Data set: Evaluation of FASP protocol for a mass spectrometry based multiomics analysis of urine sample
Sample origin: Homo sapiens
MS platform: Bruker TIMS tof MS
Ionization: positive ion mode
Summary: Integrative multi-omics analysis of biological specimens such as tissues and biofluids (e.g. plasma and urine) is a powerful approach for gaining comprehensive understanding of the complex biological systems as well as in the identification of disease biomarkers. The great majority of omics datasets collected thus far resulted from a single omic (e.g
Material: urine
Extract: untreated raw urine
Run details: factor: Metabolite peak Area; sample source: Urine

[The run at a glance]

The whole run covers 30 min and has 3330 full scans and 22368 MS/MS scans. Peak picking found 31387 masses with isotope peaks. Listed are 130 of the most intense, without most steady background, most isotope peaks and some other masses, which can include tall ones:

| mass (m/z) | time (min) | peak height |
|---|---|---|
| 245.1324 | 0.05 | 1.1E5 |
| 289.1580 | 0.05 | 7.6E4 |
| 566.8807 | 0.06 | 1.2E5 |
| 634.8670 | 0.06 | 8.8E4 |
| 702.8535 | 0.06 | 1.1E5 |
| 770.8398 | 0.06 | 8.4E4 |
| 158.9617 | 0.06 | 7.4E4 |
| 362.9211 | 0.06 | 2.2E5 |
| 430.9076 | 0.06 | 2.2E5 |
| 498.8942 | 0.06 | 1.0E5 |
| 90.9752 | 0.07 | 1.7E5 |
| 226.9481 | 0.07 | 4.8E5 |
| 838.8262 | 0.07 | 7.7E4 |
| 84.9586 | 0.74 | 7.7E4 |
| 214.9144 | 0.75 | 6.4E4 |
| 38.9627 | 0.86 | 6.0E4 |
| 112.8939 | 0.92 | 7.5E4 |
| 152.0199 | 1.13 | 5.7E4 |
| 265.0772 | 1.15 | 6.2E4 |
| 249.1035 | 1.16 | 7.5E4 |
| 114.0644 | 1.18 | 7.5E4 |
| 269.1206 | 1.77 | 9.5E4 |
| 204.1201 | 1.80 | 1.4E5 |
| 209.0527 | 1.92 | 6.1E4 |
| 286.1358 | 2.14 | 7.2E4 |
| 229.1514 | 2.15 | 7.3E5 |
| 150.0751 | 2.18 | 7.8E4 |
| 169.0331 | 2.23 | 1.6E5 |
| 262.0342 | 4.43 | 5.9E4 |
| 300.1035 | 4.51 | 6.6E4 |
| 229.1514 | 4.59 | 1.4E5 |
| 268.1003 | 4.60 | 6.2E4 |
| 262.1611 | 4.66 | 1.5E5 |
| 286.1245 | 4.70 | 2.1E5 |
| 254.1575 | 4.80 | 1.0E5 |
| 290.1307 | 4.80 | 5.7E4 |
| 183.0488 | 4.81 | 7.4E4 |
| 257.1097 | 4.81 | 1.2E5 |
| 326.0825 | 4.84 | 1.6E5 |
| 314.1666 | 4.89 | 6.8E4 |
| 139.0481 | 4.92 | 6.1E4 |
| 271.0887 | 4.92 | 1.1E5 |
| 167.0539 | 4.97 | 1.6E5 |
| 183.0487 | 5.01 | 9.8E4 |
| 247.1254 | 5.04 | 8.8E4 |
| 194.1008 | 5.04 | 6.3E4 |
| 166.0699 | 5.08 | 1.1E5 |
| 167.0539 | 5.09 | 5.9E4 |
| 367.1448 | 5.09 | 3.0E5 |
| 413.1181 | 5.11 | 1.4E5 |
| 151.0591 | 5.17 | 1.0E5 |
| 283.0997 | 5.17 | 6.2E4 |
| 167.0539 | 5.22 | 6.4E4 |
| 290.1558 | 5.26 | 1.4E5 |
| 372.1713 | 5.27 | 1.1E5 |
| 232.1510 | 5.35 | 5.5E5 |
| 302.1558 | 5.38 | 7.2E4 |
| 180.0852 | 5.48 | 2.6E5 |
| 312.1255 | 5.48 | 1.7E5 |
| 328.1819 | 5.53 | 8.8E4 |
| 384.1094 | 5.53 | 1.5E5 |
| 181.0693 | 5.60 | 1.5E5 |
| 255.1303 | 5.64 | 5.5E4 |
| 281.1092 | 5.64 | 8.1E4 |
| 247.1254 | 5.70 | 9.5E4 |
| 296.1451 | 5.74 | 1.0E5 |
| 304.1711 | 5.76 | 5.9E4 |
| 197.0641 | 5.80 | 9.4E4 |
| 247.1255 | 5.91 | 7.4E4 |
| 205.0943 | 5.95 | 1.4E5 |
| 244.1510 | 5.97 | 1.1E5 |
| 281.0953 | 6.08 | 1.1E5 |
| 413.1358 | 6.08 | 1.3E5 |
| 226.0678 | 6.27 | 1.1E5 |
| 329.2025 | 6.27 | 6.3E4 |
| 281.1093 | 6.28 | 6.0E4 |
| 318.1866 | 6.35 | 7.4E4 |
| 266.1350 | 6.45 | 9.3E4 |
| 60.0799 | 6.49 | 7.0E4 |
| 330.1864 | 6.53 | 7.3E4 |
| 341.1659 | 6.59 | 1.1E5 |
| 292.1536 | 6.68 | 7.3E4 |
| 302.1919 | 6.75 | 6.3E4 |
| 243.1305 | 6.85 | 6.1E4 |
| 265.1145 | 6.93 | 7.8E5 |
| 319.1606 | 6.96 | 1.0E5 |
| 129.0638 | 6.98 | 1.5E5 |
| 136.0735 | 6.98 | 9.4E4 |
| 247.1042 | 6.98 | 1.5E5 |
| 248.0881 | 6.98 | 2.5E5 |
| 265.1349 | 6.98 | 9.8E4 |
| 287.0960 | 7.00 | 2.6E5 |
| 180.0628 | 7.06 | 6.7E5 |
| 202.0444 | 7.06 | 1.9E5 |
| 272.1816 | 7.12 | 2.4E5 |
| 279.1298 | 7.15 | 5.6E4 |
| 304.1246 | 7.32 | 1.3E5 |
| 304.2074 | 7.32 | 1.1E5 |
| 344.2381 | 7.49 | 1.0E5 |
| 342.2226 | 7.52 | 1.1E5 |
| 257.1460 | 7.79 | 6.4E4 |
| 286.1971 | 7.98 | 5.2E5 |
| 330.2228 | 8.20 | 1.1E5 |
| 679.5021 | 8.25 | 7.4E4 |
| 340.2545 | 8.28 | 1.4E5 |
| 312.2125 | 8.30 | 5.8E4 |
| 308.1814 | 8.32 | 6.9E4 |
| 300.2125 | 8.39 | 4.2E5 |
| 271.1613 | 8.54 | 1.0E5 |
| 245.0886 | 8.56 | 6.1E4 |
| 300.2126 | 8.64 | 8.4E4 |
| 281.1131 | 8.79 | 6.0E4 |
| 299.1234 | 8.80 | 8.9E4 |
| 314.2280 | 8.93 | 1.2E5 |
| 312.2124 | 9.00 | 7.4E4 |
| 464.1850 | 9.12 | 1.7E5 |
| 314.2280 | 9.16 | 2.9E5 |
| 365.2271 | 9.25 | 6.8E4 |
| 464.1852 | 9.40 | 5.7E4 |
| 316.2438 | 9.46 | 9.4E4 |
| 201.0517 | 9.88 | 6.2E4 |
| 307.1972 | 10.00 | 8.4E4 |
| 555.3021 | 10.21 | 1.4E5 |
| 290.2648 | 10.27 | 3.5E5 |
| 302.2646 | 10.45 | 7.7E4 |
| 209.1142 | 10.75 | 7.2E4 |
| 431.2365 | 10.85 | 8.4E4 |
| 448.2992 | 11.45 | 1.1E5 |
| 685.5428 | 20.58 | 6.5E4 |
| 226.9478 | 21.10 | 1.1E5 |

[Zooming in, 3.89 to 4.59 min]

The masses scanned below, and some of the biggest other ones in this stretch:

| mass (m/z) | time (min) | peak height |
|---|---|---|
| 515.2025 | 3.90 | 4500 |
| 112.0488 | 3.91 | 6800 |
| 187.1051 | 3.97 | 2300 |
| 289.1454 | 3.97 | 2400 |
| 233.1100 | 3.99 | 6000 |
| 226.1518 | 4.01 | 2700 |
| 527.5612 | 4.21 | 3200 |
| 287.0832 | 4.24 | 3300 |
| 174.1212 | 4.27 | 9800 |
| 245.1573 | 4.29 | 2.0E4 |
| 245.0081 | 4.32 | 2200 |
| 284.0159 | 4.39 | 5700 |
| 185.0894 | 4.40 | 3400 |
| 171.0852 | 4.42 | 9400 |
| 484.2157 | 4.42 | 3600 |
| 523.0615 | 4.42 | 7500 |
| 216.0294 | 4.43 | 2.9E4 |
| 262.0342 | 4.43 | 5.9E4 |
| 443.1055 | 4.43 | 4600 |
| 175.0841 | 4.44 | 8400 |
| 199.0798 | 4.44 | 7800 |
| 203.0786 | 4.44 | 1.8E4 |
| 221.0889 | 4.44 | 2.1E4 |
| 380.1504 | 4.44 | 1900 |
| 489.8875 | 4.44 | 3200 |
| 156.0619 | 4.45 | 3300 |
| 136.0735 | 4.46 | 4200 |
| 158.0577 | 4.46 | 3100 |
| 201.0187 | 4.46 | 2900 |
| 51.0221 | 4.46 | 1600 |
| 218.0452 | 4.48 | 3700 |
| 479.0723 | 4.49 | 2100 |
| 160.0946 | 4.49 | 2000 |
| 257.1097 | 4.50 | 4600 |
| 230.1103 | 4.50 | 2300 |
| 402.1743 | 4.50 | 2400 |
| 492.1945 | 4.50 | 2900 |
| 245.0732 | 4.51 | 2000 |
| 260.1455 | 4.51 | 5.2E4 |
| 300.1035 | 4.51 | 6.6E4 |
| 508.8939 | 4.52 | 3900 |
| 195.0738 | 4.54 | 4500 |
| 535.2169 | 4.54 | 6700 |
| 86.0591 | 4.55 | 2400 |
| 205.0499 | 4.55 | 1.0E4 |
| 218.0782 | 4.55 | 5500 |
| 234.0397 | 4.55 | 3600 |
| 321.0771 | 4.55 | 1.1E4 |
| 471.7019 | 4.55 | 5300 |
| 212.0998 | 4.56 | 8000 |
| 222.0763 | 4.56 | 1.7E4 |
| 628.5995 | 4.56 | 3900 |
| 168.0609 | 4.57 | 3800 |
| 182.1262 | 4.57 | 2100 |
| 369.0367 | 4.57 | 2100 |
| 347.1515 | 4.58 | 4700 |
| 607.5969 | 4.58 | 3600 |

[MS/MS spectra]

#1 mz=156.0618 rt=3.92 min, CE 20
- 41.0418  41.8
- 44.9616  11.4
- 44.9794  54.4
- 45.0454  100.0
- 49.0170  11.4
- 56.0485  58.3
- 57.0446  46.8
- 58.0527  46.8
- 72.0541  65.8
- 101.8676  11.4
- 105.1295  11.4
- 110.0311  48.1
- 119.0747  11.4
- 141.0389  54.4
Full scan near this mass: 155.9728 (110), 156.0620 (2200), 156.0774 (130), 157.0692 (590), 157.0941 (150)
Low-mass fragments fit 56.0485 C3H6N+. Formula: undetermined. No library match.

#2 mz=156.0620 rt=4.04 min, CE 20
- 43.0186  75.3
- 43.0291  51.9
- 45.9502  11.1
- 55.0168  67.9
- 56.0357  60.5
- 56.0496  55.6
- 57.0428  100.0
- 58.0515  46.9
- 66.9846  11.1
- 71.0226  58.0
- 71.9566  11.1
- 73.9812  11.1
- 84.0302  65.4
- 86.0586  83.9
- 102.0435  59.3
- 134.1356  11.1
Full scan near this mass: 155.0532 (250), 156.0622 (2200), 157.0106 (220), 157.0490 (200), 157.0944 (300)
Low-mass fragments fit 86.0586 C4H8NO+, 56.0496 C3H6N+, 43.0186 C2H3O+. Formula: undetermined. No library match.

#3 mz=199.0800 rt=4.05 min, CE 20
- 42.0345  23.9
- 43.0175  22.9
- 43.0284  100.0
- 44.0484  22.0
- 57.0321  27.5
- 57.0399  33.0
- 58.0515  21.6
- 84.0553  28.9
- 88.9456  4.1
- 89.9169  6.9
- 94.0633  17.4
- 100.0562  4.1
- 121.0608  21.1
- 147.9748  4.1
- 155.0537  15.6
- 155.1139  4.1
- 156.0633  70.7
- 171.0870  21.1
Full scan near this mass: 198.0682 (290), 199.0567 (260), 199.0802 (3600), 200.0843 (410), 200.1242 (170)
Likely formula C7H10N4O3 ([M+H]+, ion C7H11N4O3+). This scan alone may not settle the call.
Possible structures for C7H10N4O3 [M+H]+ (probability): N-(2-amino-4,6-dimethoxypyrimidin-5-yl)formamide, COc1nc(N)nc(OC)c1NC=O, p=0.09; 6-Amino-5-(N-methylformylamino)-1-methyluracil, CN(C=O)c1c(N)n(C)c(=O)[nH]c1=O, p=0.03; not listed, p=0.88
Annotated peaks: 171.0870 C6H11N4O2+ (loss of CO); 155.0537 C5H7N4O2+ (loss of C2H4O); 121.0608 C3H9N2O3+ (loss of C4H2N2); 94.0633 C6H8N+ (loss of CH3N3O3); 84.0553 C3H6N3+ (loss of C4H5NO3); 57.0321 C3H5O+ (loss of C4H6N4O2); 44.0484 C2H6N+ (loss of C5H5N3O3); 43.0175 C2H3O+ (loss of C5H8N4O2); 42.0345 C2H4N+ (loss of C5H7N3O3)

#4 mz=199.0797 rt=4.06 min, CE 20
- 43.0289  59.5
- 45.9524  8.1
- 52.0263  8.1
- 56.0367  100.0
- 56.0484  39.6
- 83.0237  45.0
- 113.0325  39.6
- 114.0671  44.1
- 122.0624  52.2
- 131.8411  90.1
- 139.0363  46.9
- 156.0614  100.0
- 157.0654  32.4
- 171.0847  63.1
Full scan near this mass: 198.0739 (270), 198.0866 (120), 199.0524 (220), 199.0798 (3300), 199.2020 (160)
Likely formula C7H10N4O3 ([M+H]+, ion C7H11N4O3+). This scan alone may not settle the call.
Annotated peaks: 113.0325 C4H5N2O2+ (loss of C3H6N2O); 83.0237 C3H3N2O+ (loss of C4H8N2O2); 56.0484 C3H6N+ (loss of C4H5N3O3)

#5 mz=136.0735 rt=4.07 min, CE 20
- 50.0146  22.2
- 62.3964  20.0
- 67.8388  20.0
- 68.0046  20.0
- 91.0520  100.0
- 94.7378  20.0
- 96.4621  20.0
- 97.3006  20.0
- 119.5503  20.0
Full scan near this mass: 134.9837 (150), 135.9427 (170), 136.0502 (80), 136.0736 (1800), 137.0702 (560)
Ion formula C8H10NO+; adduct and structure open. This scan alone may not settle the call. Some main peaks are unassigned, so the spectrum may be mixed.

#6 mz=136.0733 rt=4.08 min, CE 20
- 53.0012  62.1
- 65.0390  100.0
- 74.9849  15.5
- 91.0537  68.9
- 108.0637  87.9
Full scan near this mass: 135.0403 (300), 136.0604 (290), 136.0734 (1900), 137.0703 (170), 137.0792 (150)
Ion formula C8H10NO+; adduct and structure open. This scan alone may not settle the call.
Annotated peaks: 91.0537 C7H7+ (loss of CH3NO); 65.0390 C5H5+ (loss of C3H5NO); 53.0012 C3HO+ (loss of C5H9N)

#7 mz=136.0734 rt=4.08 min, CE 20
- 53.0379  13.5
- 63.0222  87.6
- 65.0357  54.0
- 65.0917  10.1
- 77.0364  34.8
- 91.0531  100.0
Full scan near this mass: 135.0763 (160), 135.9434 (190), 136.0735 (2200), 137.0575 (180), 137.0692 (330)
Ion formula C8H10NO+; adduct and structure open. This scan alone may not settle the call.
Annotated peaks: 91.0531 C7H7+ (loss of CH3NO); 77.0364 C6H5+ (loss of C2H5NO); 63.0222 C5H3+ (loss of C3H7NO); 53.0379 C4H5+ (loss of C4H5NO)

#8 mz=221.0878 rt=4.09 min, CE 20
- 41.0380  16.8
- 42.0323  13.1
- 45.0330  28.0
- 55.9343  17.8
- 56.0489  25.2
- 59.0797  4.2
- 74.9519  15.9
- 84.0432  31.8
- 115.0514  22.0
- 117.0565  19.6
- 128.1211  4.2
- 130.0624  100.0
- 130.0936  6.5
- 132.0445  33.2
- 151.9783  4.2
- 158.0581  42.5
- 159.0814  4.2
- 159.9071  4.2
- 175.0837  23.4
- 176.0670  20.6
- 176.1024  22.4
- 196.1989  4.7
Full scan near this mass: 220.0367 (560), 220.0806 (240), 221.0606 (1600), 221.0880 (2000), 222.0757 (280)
Likely formula C11H12N2O3 ([M+H]+, ion C11H13N2O3+). Likely class: Indoles and derivatives. This scan alone may not settle the call. The spectrum may be mixed.
Possible structures for C11H12N2O3 [M+H]+ (probability): Oxindolylalanine, NC(CC1C(=O)Nc2ccccc21)C(=O)O, p=0.31; 2-amino-3-(3-hydroxyindol-3-yl)propanoic acid, NC(CC1(O)C=Nc2ccccc21)C(=O)O, p=0.04; 2-(3-amino-2-oxo-3,4-dihydro-1H-quinolin-4-yl)acetic acid, NC1C(=O)Nc2ccccc2C1CC(=O)O, p=0.03; not listed, p=0.62
Annotated peaks: 175.0837 C10H11N2O+ (loss of CH2O2); 158.0581 C10H8NO+ (loss of CH5NO2); 132.0445 C8H6NO+ (loss of C3H7NO2); 115.0514 C4H7N2O2+ (loss of C7H6O); 84.0432 C4H6NO+ (loss of C7H7NO2); 56.0489 C3H6N+ (loss of C8H7NO3); 45.0330 C2H5O+ (loss of C9H8N2O2); 42.0323 C2H4N+ (loss of C9H9NO3); 41.0380 C3H5+ (loss of C8H8N2O3)

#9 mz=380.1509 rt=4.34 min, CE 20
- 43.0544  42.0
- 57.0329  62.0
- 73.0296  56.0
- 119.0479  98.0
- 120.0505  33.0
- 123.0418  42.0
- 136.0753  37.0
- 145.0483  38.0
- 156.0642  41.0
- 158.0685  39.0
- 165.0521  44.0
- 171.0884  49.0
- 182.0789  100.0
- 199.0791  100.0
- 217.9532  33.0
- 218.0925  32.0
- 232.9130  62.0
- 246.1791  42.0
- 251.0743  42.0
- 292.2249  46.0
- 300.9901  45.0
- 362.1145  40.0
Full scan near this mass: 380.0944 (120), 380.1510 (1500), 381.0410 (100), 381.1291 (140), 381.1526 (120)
Low-mass fragments fit 73.0296 C3H5O2+, 57.0329 C3H5O+, 43.0544 C3H7+. Formula candidates: C19H26NO5S+ 0.13. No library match.

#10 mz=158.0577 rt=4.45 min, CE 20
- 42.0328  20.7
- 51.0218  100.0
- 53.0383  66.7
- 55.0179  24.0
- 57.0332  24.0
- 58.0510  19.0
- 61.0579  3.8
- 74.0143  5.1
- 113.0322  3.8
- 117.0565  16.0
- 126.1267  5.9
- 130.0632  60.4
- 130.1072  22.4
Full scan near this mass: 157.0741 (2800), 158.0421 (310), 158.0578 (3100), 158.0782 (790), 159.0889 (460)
Tentative composition C8H9NNaO+. This ion alone may not settle the call.
Annotated peaks: 130.0632 C7H9NNa+ (loss of CO); 57.0332 C3H5O+ (loss of C5H4NNa); 55.0179 C3H3O+ (loss of C5H6NNa); 53.0383 C4H5+ (loss of C4H4NNaO); 42.0328 C2H4N+ (loss of C6H5NaO)

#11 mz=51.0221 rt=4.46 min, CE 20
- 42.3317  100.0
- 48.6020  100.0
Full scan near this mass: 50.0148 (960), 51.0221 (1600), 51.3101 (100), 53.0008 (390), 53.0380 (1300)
Tentative composition C4H3+. Possibly formed in the source.

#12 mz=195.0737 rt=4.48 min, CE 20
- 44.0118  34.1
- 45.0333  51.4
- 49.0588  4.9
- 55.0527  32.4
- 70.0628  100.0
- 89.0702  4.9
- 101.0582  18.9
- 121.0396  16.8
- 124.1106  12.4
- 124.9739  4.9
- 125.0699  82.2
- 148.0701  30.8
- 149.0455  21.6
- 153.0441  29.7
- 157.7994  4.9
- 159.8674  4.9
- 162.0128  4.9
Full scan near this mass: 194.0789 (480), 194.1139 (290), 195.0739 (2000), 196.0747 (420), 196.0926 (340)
Low-mass fragments fit 55.0527 C4H7+, 45.0333 C2H5O+. Formula: undetermined. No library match.

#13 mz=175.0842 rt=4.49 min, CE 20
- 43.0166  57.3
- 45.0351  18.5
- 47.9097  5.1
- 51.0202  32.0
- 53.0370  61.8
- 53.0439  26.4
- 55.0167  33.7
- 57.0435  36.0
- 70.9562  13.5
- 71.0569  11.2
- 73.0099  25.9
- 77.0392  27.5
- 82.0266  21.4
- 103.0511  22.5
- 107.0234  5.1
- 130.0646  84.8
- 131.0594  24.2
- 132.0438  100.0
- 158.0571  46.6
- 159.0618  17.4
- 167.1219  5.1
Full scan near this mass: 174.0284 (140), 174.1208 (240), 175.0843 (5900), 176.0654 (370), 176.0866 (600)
Tentative composition C10H11N2O+. This scan alone may not settle the call.
Annotated peaks: 132.0438 C8H6NO+ (loss of C2H5N); 131.0594 C8H7N2+ (loss of C2H4O); 130.0646 C9H8N+ (loss of CH3NO); 107.0234 C5H3N2O+ (loss of C5H8); 82.0266 C4H4NO+ (loss of C6H7N); 77.0392 C6H5+ (loss of C4H6N2O); 57.0435 C2H5N2+ (loss of C8H6O); 55.0167 C3H3O+ (loss of C7H8N2); 53.0370 C4H5+ (loss of C6H6N2O); 45.0351 C2H5O+ (loss of C8H6N2); 43.0166 C2H3O+ (loss of C8H8N2)

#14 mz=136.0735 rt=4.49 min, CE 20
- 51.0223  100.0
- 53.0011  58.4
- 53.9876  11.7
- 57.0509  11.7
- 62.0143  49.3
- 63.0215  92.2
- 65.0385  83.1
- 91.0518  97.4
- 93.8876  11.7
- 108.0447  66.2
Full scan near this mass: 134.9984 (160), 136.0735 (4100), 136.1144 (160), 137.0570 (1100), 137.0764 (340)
Tentative composition C8H10NO+.
Annotated peaks: 108.0447 C6H6NO+ (loss of C2H4); 65.0385 C5H5+ (loss of C3H5NO); 63.0215 C5H3+ (loss of C3H7NO); 53.0011 C3HO+ (loss of C5H9N); 51.0223 C4H3+ (loss of C4H7NO)

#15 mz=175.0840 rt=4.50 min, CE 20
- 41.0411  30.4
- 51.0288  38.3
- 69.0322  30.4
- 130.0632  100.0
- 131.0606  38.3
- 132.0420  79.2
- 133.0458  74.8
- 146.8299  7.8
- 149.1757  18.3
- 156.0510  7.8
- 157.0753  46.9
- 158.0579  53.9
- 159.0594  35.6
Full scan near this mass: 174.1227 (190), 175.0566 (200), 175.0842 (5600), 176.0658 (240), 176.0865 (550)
Tentative composition C10H11N2O+. Possibly formed in the source.
Annotated peaks: 158.0579 C10H8NO+ (loss of NH3); 157.0753 C10H9N2+ (loss of H2O); 132.0420 C8H6NO+ (loss of C2H5N); 131.0606 C8H7N2+ (loss of C2H4O); 130.0632 C9H8N+ (loss of CH3NO); 69.0322 C4H5O+ (loss of C6H6N2)

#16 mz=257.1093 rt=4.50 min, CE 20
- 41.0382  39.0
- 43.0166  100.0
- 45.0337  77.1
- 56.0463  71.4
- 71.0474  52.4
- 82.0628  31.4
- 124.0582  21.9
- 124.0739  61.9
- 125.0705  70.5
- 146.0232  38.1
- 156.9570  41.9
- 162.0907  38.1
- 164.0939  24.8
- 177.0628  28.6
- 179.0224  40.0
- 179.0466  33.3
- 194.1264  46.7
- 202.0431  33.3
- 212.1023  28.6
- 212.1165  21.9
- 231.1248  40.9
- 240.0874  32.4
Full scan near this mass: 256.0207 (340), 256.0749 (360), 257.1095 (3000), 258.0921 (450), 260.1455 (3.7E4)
Tentative composition C11H17N2O5+. This scan alone may not settle the call.
Possible structures for C11H16N2O5 [M+H]+ (probability): 1-(beta-Ribofuranosyl)-1,4-dihydronicotinamide, NC(=O)C1=CN(C2OC(CO)C(O)C2O)C=CC1, p=0.28; NC(=O)C1=CN(C2OC(CO)C(O)C2O)CC=C1, p=0.05; NC(=O)C1=CC=CN(C2OC(CO)C(O)C2O)C1, p=0.03; not listed, p=0.64
Annotated peaks: 240.0874 C11H14NO5+ (loss of NH3); 162.0907 C10H12NO+ (loss of CH5NO4); 125.0705 C6H9N2O+ (loss of C5H8O4); 124.0739 C7H10NO+ (loss of C4H7NO4); 124.0582 C3H10NO4+ (loss of C8H7NO); 82.0628 C5H8N+ (loss of C6H9NO5); 71.0474 C4H7O+ (loss of C7H10N2O4); 45.0337 C2H5O+; 43.0166 C2H3O+; 41.0382 C3H5+

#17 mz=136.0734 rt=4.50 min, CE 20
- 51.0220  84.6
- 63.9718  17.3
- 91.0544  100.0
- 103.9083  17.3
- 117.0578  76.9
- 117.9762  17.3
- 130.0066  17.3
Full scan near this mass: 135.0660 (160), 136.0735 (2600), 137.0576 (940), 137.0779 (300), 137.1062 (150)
Ion formula C8H10NO+; adduct and structure open. This scan alone may not settle the call.
Annotated peaks: 91.0544 C7H7+ (loss of CH3NO); 51.0220 C4H3+ (loss of C4H7NO)

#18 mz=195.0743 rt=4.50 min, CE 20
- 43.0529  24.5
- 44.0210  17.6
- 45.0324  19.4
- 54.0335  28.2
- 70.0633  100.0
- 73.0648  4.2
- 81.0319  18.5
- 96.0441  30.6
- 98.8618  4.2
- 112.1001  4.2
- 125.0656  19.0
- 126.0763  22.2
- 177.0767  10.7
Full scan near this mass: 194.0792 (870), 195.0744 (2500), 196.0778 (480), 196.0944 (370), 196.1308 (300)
Tentative composition C9H11N2O3+. This ion alone may not settle the call.
Annotated peaks: 96.0441 C5H6NO+ (loss of C4H5NO2); 81.0319 C5H5O+ (loss of C4H6N2O2); 70.0633 C4H8N+ (loss of C5H3NO3); 54.0335 C3H4N+ (loss of C6H7NO3); 45.0324 C2H5O+ (loss of C7H6N2O2); 43.0529 C3H7+ (loss of C6H4N2O3)

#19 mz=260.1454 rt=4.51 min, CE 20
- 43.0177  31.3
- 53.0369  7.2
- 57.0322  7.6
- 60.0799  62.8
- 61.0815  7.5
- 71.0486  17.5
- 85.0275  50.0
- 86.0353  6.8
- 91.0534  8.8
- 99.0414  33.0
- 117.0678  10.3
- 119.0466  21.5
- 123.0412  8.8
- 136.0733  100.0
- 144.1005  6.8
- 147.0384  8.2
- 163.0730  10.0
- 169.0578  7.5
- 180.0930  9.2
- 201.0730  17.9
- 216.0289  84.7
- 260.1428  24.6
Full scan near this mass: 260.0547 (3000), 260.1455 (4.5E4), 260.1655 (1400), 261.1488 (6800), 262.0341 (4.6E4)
A weak lead: CAR 5:1;O, C12H21NO5, [M+H]+.
Annotated peaks: 201.0730 C9H13O5+ (loss of C3H9N); 163.0730 C10H11O2+; 144.1005 C7H14NO2+ (loss of C5H8O3); 136.0733 C8H10NO+; 119.0466 C8H7O+; 117.0678 C9H9+; 91.0534 C7H7+; 85.0275 C4H5O2+ (loss of C8H17NO3); 71.0486 C4H7O+ (loss of C8H15NO4); 60.0799 C3H10N+; 57.0322 C3H5O+; 53.0369 C4H5+; 43.0177 C2H3O+

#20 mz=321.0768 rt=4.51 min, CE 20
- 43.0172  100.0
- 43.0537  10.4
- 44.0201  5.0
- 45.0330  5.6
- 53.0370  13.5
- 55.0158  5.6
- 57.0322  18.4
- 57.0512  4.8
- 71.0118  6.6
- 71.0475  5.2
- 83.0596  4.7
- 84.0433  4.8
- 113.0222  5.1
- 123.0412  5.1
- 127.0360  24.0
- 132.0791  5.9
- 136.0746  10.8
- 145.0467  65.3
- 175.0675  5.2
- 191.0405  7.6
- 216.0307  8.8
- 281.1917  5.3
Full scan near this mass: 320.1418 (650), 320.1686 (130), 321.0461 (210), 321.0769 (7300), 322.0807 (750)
Likely formula C12H16O10 ([M+H]+, ion C12H17O10+).
Annotated peaks: 113.0222 C5H5O3+; 71.0475 C4H7O+; 71.0118 C3H3O2+; 57.0322 C3H5O+; 55.0158 C3H3O+; 53.0370 C4H5+; 45.0330 C2H5O+; 43.0537 C3H7+; 43.0172 C2H3O+

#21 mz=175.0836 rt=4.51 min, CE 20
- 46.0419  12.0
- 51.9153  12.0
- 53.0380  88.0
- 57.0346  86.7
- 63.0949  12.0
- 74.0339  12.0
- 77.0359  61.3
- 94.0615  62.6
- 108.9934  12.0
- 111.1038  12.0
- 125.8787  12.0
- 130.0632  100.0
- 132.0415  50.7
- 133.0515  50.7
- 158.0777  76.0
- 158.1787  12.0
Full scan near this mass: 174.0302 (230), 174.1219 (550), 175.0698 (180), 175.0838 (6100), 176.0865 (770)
Tentative composition C10H11N2O+. This scan alone may not settle the call.
Possible structures for C10H10N2O [M+H]+ (probability): 6-Phenyl-2,3,4,5-tetrahydropyridazin-3-one, O=C1CCC(c2ccccc2)=NN1, p=0.12; not listed, p=0.88
Annotated peaks: 130.0632 C9H8N+ (loss of CH3NO); 57.0346 C3H5O+ (loss of C7H6N2); 53.0380 C4H5+ (loss of C6H6N2O)

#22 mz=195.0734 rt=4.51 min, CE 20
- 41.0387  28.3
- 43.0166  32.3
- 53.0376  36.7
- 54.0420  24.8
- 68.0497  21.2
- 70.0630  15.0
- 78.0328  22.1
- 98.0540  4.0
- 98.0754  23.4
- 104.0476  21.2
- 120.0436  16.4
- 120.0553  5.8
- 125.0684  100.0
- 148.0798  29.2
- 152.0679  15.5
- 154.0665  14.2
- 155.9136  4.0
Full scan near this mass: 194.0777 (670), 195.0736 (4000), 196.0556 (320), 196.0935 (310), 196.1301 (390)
Losses from the precursor: HNCO to 152.0679, C2H5NO2 to 120.0436. Low-mass fragments fit 70.0630 C4H8N+, 68.0497 C4H6N+, 43.0166 C2H3O+, 41.0387 C3H5+. Formula candidates: C9H11N2O3+ 0.39. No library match.

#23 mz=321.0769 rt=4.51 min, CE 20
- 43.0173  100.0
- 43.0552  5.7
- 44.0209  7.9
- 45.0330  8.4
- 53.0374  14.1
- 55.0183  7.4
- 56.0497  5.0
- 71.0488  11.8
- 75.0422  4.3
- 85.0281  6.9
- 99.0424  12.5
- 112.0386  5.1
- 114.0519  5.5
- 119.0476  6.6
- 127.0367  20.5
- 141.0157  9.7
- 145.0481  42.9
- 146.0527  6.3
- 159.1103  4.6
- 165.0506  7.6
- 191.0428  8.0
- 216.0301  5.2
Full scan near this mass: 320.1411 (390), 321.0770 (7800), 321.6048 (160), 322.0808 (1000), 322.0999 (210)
Likely formula C12H16O10 ([M+H]+, ion C12H17O10+).
Annotated peaks: 145.0481 C6H9O4+ (loss of C6H8O6); 141.0157 C6H5O4+ (loss of C6H12O6); 127.0367 C6H7O3+ (loss of C6H10O7); 119.0476 C8H7O+; 99.0424 C5H7O2+; 85.0281 C4H5O2+; 75.0422 C3H7O2+; 71.0488 C4H7O+; 55.0183 C3H3O+; 53.0374 C4H5+; 45.0330 C2H5O+; 43.0552 C3H7+; 43.0173 C2H3O+

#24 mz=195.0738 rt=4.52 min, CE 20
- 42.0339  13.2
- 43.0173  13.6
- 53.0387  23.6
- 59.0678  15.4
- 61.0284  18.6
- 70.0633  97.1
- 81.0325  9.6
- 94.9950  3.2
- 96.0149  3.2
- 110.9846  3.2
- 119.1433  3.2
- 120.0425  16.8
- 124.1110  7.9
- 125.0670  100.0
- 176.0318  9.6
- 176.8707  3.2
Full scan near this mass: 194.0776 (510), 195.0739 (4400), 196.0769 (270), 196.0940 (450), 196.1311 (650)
Losses from the precursor: C2H5NO2 to 120.0425. Low-mass fragments fit 70.0633 C4H8N+, 61.0284 C2H5O2+, 43.0173 C2H3O+, 42.0339 C2H4N+. Formula: undetermined. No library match.

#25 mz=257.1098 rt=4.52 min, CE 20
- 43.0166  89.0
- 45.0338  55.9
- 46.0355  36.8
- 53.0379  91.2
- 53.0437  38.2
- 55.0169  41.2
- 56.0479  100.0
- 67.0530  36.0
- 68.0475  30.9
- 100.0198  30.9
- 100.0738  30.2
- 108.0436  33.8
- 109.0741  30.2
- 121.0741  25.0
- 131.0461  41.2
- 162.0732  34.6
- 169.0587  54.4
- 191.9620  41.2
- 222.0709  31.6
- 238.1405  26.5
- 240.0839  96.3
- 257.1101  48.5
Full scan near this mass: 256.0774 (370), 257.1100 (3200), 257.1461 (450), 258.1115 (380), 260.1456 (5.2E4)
Tentative composition C11H17N2O5+. This scan alone may not settle the call.
Possible structures for C11H16N2O5 [M+H]+ (probability): 1-(beta-Ribofuranosyl)-1,4-dihydronicotinamide, NC(=O)C1=CN(C2OC(CO)C(O)C2O)C=CC1, p=0.31; NC(=O)C1=CC=CN(C2OC(CO)C(O)C2O)C1, p=0.05; NC(=O)C1=CN(C2OC(CO)C(O)C2O)CC=C1, p=0.04; not listed, p=0.60
Annotated peaks: 257.1101 C11H17N2O5+ (precursor); 240.0839 C11H14NO5+ (loss of NH3); 169.0587 C7H9N2O3+ (loss of C4H8O2); 131.0461 C4H7N2O3+ (loss of C7H10O2); 121.0741 C7H9N2+ (loss of C4H8O5); 109.0741 C6H9N2+ (loss of C5H8O5); 108.0436 C6H6NO+ (loss of C5H11NO4); 100.0738 C5H10NO+ (loss of C6H7NO4); 68.0475 C4H6N+ (loss of C7H11NO5); 67.0530 C5H7+ (loss of C6H10N2O5); 56.0479 C3H6N+; 55.0169 C3H3O+; 53.0379 C4H5+; 45.0338 C2H5O+; 43.0166 C2H3O+

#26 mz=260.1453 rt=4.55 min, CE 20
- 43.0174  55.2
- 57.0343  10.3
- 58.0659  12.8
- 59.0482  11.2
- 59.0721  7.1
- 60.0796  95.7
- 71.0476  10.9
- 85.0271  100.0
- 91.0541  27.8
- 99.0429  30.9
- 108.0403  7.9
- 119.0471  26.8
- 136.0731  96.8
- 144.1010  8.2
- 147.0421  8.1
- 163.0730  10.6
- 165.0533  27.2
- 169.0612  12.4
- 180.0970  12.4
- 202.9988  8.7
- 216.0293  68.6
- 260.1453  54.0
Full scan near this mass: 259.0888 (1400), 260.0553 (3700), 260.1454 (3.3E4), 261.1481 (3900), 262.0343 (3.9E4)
A weak lead: CAR 5:1;O, C12H21NO5, [M+H]+.
Annotated peaks: 260.1453 C12H22NO5+ (precursor); 165.0533 C9H9O3+; 163.0730 C10H11O2+; 147.0421 C9H7O2+; 144.1010 C7H14NO2+ (loss of C5H8O3); 119.0471 C8H7O+; 99.0429 C5H7O2+ (loss of C7H15NO3); 91.0541 C7H7+; 85.0271 C4H5O2+ (loss of C8H17NO3); 71.0476 C4H7O+ (loss of C8H15NO4); 60.0796 C3H10N+; 59.0482 C3H7O+; 58.0659 C3H8N+; 57.0343 C3H5O+; 43.0174 C2H3O+

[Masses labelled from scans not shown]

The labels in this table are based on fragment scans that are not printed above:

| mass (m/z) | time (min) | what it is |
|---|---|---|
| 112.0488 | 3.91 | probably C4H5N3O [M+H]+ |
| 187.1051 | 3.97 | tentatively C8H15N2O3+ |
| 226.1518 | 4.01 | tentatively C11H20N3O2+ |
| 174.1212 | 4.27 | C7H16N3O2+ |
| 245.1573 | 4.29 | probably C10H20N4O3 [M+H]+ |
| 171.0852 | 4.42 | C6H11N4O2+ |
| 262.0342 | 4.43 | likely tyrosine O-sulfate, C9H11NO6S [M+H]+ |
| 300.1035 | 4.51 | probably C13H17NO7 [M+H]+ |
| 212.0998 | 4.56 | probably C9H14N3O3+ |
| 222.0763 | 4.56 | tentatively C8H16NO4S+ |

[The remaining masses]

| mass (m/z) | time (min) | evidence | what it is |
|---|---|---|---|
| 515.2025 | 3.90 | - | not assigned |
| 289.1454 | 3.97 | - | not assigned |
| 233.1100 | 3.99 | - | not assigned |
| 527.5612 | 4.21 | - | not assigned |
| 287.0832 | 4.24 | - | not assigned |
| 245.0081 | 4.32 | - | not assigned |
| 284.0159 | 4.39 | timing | probably [M+Na]+ of the molecule that gives 262.0342 (likely tyrosine O-sulfate) |
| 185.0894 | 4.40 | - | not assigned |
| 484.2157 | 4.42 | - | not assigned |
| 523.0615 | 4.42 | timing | probably [2M+H]+ of the molecule that gives 262.0342 (likely tyrosine O-sulfate) |
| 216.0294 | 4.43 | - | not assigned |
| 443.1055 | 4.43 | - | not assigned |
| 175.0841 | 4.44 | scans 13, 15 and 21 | tentatively C10H11N2O+ |
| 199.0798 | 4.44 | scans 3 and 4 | probably C7H10N4O3 [M+H]+ |
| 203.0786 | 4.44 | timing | probably [M+H-H2O]+ of the molecule that gives 221.0889 (C11H12N2O3) |
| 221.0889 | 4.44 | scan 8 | probably C11H12N2O3 [M+H]+ (the spectrum may be mixed) |
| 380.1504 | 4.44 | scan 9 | not assigned |
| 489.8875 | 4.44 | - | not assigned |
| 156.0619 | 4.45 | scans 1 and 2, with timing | probably an in-source fragment of the molecule that gives 199.0798 (C7H10N4O3) |
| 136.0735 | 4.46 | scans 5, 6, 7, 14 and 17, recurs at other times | probably C8H10NO+ (the spectrum may be mixed) (perhaps background, or a peak's tail) |
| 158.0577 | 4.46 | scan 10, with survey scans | probably an isotope peak of 156.0619, and not the ion that its scan alone suggests |
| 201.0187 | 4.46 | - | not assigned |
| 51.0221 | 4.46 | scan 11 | tentatively C4H3+ |
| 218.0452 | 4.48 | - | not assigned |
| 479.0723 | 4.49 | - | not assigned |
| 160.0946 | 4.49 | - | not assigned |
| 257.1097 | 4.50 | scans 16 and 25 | tentatively C11H17N2O5+ |
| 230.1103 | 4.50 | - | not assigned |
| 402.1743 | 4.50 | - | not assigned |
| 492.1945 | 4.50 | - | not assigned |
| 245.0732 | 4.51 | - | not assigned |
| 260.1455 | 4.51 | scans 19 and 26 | tentatively CAR 5:1;O, C12H21NO5 [M+H]+ |
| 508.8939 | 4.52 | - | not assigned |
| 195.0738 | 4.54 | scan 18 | tentatively C9H11N2O3+ |
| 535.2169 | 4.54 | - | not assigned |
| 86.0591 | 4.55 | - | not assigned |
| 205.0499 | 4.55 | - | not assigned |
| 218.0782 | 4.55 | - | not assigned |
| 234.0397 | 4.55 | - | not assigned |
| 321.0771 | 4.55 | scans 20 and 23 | probably C12H16O10 [M+H]+ |
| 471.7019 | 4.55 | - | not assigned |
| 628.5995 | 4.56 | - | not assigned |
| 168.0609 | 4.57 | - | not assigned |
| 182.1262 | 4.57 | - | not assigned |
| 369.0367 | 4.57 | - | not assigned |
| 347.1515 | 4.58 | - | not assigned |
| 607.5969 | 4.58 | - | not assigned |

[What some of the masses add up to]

- At 4.43 min, 3 masses probably come from one molecule, likely tyrosine O-sulfate (C9H11NO6S): 262.0342 [M+H]+, 284.0159 [M+Na]+ and 523.0615 [2M+H]+.
- At 4.44 min, 2 masses probably come from one molecule, C11H12N2O3: 221.0889 [M+H]+ and 203.0786 [M+H-H2O]+.
- At 4.44 min, 2 masses probably come from one molecule, C7H10N4O3: 199.0798 [M+H]+ and 156.0619 fragment.